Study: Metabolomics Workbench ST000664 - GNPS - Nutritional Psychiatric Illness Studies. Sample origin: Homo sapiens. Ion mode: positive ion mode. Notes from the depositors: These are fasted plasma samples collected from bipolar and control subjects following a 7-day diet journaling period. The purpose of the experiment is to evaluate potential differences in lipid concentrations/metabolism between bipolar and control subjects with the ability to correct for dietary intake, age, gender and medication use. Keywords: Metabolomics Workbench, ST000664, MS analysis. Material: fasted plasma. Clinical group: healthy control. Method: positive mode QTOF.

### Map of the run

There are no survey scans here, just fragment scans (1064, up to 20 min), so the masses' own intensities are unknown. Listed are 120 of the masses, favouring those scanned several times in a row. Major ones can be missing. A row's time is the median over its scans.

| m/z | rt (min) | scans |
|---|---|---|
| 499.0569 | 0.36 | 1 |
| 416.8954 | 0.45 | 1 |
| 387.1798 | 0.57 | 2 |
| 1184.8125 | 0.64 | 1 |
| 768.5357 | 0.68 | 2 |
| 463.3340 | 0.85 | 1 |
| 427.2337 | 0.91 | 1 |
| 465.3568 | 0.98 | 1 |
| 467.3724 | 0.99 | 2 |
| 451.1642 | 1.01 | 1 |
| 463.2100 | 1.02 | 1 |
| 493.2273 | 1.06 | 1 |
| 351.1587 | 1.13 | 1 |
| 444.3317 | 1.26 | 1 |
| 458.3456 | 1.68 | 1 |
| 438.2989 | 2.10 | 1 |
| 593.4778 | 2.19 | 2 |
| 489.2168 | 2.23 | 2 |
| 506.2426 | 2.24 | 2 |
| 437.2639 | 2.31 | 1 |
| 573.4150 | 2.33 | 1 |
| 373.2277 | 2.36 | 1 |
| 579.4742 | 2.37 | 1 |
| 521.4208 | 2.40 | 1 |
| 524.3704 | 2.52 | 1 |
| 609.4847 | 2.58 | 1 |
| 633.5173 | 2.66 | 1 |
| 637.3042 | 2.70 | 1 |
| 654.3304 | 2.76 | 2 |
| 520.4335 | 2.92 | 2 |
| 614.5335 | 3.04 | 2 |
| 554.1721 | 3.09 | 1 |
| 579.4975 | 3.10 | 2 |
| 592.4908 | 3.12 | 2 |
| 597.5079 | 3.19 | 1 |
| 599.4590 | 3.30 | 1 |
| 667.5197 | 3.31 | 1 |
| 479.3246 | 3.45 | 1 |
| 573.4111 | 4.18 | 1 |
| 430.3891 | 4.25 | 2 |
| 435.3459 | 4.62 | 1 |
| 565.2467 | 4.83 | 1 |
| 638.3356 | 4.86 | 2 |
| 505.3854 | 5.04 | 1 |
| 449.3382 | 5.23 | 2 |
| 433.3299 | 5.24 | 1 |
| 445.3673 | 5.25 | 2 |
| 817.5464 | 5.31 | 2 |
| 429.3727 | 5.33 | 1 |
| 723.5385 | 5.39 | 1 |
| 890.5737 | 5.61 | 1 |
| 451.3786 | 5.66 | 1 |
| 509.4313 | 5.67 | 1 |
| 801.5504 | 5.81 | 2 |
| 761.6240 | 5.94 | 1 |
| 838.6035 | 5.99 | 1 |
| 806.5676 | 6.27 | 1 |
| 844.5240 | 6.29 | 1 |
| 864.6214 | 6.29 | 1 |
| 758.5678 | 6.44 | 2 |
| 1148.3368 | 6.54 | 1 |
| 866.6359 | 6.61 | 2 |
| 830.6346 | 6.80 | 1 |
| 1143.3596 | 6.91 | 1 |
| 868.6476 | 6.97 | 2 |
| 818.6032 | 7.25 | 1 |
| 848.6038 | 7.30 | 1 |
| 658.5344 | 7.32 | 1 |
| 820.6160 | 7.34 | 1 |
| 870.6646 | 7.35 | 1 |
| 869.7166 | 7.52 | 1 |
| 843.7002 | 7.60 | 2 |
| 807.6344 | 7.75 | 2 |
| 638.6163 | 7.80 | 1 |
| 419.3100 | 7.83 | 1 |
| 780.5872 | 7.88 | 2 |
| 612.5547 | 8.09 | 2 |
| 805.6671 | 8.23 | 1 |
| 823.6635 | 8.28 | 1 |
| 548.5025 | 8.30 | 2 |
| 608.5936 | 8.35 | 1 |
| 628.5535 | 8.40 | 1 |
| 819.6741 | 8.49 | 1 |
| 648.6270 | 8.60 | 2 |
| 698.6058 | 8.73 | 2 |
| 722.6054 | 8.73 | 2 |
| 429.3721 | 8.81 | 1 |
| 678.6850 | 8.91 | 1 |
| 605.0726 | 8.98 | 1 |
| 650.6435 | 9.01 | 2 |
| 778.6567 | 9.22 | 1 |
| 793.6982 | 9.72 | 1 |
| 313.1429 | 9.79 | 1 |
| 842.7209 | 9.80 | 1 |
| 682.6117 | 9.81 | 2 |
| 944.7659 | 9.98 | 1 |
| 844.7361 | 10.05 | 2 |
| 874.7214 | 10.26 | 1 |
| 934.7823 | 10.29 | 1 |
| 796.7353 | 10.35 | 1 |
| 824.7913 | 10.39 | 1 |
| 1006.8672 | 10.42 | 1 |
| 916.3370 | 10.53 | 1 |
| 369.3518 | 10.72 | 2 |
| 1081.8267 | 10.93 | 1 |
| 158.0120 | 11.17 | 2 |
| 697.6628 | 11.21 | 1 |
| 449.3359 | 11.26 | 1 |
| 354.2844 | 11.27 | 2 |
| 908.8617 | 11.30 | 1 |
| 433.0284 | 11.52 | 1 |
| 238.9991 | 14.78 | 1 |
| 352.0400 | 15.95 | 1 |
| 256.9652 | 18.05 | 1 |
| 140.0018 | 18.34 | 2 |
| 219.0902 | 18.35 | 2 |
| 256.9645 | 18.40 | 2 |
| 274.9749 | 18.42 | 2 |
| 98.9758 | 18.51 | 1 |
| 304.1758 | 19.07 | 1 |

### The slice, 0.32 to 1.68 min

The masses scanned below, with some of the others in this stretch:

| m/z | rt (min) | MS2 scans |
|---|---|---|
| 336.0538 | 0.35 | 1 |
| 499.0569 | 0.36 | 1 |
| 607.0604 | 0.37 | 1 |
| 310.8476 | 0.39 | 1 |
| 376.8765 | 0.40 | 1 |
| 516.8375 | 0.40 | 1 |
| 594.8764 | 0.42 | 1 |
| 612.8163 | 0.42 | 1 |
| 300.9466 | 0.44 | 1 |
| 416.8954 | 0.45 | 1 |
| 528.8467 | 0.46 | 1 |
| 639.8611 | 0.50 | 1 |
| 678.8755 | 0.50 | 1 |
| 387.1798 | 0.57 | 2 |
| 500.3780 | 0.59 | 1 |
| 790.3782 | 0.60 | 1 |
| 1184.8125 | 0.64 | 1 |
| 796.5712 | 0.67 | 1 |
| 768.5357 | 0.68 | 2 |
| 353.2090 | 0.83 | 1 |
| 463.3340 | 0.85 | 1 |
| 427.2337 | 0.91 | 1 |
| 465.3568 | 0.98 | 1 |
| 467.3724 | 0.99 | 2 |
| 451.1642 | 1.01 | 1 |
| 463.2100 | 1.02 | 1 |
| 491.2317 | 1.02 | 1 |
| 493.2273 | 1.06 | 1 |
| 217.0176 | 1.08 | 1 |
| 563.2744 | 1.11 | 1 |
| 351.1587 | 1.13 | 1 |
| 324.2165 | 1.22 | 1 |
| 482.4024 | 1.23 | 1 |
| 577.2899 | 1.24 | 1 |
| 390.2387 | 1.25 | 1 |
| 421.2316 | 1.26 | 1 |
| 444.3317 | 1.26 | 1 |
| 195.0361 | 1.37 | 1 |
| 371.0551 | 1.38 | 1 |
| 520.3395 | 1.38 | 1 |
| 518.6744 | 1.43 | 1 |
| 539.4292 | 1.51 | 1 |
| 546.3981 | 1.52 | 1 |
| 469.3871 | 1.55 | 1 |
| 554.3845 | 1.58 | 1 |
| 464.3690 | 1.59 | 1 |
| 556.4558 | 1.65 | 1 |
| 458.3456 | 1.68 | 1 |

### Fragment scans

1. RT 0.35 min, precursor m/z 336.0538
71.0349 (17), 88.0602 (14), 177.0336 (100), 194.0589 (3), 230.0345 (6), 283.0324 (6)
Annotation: Unknown.

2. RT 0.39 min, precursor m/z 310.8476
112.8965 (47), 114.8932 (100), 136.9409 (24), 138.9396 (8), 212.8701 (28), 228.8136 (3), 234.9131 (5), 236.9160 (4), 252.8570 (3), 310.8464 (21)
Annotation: Likely inorganic or metal-containing ion.

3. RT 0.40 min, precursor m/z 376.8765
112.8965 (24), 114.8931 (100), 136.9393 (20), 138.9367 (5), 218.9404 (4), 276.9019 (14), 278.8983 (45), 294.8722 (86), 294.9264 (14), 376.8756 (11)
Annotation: Likely inorganic or metal-containing ion.

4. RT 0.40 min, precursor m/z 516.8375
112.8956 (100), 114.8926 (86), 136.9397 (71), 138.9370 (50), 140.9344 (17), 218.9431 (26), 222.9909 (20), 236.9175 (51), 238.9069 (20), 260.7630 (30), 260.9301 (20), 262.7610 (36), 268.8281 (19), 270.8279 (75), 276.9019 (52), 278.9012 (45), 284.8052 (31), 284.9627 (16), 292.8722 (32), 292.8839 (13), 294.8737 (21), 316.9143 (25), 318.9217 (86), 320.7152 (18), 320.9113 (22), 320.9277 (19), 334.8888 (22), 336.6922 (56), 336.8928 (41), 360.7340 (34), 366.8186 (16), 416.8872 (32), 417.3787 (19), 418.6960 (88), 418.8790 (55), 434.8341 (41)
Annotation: Likely inorganic or metal-containing ion.

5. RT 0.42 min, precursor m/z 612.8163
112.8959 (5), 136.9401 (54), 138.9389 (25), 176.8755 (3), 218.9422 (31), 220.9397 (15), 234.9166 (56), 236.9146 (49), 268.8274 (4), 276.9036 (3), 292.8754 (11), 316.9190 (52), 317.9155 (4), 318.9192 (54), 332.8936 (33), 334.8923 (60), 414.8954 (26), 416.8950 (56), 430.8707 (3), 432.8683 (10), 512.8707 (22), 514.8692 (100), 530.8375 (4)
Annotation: Likely inorganic or metal-containing ion.

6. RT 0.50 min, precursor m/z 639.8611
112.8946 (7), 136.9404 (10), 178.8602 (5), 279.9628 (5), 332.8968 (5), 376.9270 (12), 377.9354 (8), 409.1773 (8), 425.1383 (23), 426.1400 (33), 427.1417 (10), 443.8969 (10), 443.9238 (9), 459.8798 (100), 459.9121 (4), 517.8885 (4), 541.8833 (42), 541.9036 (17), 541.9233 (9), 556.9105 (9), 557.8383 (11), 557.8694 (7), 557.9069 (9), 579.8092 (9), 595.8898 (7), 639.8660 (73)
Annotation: Likely inorganic or metal-containing ion.

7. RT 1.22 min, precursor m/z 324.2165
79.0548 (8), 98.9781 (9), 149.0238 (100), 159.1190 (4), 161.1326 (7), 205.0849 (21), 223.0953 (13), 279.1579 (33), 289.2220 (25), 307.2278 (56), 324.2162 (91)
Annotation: [M+NH4]+ of C18H26O4; a weak lead is Dipentyl phthalate, CCCCCOC(=O)c1ccccc1C(=O)OCCCCC or something close to it. A better scan would help confirm this.
Candidates, with the chance of each: Dipentyl phthalate, CCCCCOC(=O)c1ccccc1C(=O)OCCCCC as [M+NH4]+ (0.36); CCCCCC(O)C=CCN(C)CC(O)c1ccc(O)c(O)c1 as [M+H]+ (0.07); none of these (0.57)
Peak assignments: 79.0548: C6H7+; 149.0238: C8H5O3+; 161.1326: C12H17+ (C6H13NO4 lost); 279.1579: C16H23O4+ (C2H7N lost); 324.2162: C18H30NO4+ (precursor)

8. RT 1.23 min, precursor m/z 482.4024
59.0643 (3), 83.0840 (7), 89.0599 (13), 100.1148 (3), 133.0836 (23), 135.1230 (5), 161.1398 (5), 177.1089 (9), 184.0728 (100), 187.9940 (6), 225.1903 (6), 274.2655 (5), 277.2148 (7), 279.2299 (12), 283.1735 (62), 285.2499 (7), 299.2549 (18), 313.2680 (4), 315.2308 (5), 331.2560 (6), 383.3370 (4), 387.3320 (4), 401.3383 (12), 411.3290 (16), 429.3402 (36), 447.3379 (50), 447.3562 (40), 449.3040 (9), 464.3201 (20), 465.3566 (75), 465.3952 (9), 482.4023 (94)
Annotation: Low-mass fragments fit 161.1398 C6H17N4O+, 89.0599 C4H9O2+.

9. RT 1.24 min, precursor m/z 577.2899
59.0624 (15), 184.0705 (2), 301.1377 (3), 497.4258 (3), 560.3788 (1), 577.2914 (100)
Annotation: Tentative composition C29H47NaO8P+. Another ion of the same compound would help confirm this.

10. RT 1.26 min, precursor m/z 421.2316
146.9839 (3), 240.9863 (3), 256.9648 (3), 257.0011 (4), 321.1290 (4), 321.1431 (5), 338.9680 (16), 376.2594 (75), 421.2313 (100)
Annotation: Composition C18H39NaO7P+; not identified further.

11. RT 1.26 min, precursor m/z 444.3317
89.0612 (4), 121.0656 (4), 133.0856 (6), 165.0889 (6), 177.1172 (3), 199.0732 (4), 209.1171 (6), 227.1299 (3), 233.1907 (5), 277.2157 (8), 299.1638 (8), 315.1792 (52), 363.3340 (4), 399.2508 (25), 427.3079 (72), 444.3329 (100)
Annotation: Tentatively CC(C)(C)CC(C)(C)c1ccc(OCCOCCOCCOCCOCCO)cc1 (C24H42O6, [M+NH4]+). Likely class: Benzene and substituted derivatives. A better scan would help confirm this.
Candidates for C24H42O6 [M+NH4]+, with the chance of each: CC(C)(C)CC(C)(C)c1ccc(OCCOCCOCCOCCOCCO)cc1 (0.70); CCCCCC(C)(C)c1ccc(OCCOCCOCCOCCOCCO)cc1 (0.03); none of these (0.27)
Peak assignments: 121.0656: C8H9O+; 209.1171: C12H17O3+; 233.1907: C16H25O+; 315.1792: C16H27O6+ (C8H19N lost); 427.3079: C24H43O6+ (NH3 lost); 444.3329: C24H46NO6+ (precursor)

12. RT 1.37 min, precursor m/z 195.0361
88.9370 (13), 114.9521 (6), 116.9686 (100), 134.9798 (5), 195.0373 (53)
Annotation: Likely inorganic or metal-containing ion.

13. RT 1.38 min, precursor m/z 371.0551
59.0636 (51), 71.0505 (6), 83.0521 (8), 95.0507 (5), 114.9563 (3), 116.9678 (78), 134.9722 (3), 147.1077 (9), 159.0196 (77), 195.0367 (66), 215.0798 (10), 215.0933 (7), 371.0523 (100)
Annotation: Likely metal adduct ion. A better scan would help confirm this.

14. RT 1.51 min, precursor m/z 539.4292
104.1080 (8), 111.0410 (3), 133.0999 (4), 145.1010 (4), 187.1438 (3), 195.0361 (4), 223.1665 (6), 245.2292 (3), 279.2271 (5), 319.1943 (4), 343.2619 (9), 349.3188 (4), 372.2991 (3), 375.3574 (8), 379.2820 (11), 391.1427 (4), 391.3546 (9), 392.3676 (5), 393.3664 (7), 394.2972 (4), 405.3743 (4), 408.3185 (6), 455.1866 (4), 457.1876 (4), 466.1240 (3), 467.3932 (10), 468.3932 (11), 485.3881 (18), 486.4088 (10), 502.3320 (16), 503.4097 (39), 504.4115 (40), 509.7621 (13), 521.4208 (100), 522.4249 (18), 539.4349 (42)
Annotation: Neutral losses: H2O to 521.4208, 2 H2O to 503.4097.

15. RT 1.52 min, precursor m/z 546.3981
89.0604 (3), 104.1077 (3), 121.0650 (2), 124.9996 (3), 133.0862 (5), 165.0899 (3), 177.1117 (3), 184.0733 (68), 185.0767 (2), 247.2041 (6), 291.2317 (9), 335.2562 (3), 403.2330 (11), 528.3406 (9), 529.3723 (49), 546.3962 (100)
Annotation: Neutral losses: NH3 to 529.3723. Low-mass fragments fit 133.0862 C6H13O3+.

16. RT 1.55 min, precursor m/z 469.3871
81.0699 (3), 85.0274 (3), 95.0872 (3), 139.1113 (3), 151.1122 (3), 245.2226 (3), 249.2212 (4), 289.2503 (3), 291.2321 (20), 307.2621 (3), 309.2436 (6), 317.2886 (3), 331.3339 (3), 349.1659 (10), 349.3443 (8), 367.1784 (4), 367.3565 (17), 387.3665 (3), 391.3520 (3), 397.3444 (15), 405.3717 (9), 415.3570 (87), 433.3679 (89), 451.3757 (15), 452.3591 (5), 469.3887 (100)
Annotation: Likely formula C28H52O5 ([M+H]+, ion C28H53O5+).
Peak assignments: 249.2212: C17H29O+; 309.2436: C19H33O3+ (C9H20O2 lost); 367.3565: C24H47O2+ (C4H6O3 lost); 405.3717: C27H49O2+ (CH2O2 + H2O lost); 415.3570: C28H47O2+ (3 H2O lost); 433.3679: C28H49O3+ (2 H2O lost); 469.3887: C28H53O5+ (precursor)

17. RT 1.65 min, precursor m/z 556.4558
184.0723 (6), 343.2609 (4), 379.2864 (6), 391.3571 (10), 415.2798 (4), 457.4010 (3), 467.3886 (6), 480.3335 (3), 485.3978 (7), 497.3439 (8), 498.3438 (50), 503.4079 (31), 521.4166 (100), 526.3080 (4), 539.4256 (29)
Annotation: Tentative composition C32H62NO6+. Another ion of the same compound would help confirm this.

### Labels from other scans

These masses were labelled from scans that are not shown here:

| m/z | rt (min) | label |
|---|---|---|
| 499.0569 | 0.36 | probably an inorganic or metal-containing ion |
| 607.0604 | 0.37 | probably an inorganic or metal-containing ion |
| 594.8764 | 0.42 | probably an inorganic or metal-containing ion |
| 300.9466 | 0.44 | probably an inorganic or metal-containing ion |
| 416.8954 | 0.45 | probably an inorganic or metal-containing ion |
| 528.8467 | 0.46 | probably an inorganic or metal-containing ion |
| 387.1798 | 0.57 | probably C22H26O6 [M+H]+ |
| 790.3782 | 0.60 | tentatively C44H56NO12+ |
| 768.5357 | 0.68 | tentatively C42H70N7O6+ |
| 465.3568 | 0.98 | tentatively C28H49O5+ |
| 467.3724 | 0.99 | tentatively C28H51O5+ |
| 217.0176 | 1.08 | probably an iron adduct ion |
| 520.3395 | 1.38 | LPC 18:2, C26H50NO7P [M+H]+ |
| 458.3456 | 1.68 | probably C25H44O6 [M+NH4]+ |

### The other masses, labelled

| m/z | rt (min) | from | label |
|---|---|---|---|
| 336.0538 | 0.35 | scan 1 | not assigned |
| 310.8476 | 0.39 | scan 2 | probably an inorganic or metal-containing ion |
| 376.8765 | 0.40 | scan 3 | probably an inorganic or metal-containing ion |
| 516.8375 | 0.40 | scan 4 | probably an inorganic or metal-containing ion |
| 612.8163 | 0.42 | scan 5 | probably an inorganic or metal-containing ion |
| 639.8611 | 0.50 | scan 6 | probably an inorganic or metal-containing ion |
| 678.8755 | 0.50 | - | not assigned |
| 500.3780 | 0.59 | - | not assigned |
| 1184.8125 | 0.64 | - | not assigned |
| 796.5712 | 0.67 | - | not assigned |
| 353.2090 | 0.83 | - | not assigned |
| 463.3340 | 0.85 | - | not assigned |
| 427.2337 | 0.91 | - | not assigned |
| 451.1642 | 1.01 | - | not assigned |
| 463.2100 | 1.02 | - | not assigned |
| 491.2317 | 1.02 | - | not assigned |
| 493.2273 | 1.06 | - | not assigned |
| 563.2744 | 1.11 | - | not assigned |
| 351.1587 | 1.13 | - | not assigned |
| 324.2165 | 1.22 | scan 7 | tentatively Dipentyl phthalate or an isomer, C18H26O4 [M+NH4]+, usually a lab contaminant |
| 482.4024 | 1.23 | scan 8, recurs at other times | not assigned (perhaps background, or a peak's tail) |
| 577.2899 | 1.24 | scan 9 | tentatively C29H47NaO8P+ |
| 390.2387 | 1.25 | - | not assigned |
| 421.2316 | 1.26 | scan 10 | probably C18H39NaO7P+ |
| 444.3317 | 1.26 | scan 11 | tentatively CC(C)(C)CC(C)(C)c1ccc(OCCOCCOCCOCCOCCO)cc1, C24H42O6 [M+NH4]+, usually a lab contaminant |
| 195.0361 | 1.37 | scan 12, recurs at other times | probably an inorganic or metal-containing ion (perhaps background, or a peak's tail) |
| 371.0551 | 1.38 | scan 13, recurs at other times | probably a metal adduct ion (perhaps background, or a peak's tail) |
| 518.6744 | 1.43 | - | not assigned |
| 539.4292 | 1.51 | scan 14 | not assigned |
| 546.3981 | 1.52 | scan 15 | not assigned |
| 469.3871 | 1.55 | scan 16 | probably C28H52O5 [M+H]+ |
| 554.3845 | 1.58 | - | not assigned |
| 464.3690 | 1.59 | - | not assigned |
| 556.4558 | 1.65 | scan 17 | tentatively C32H62NO6+ |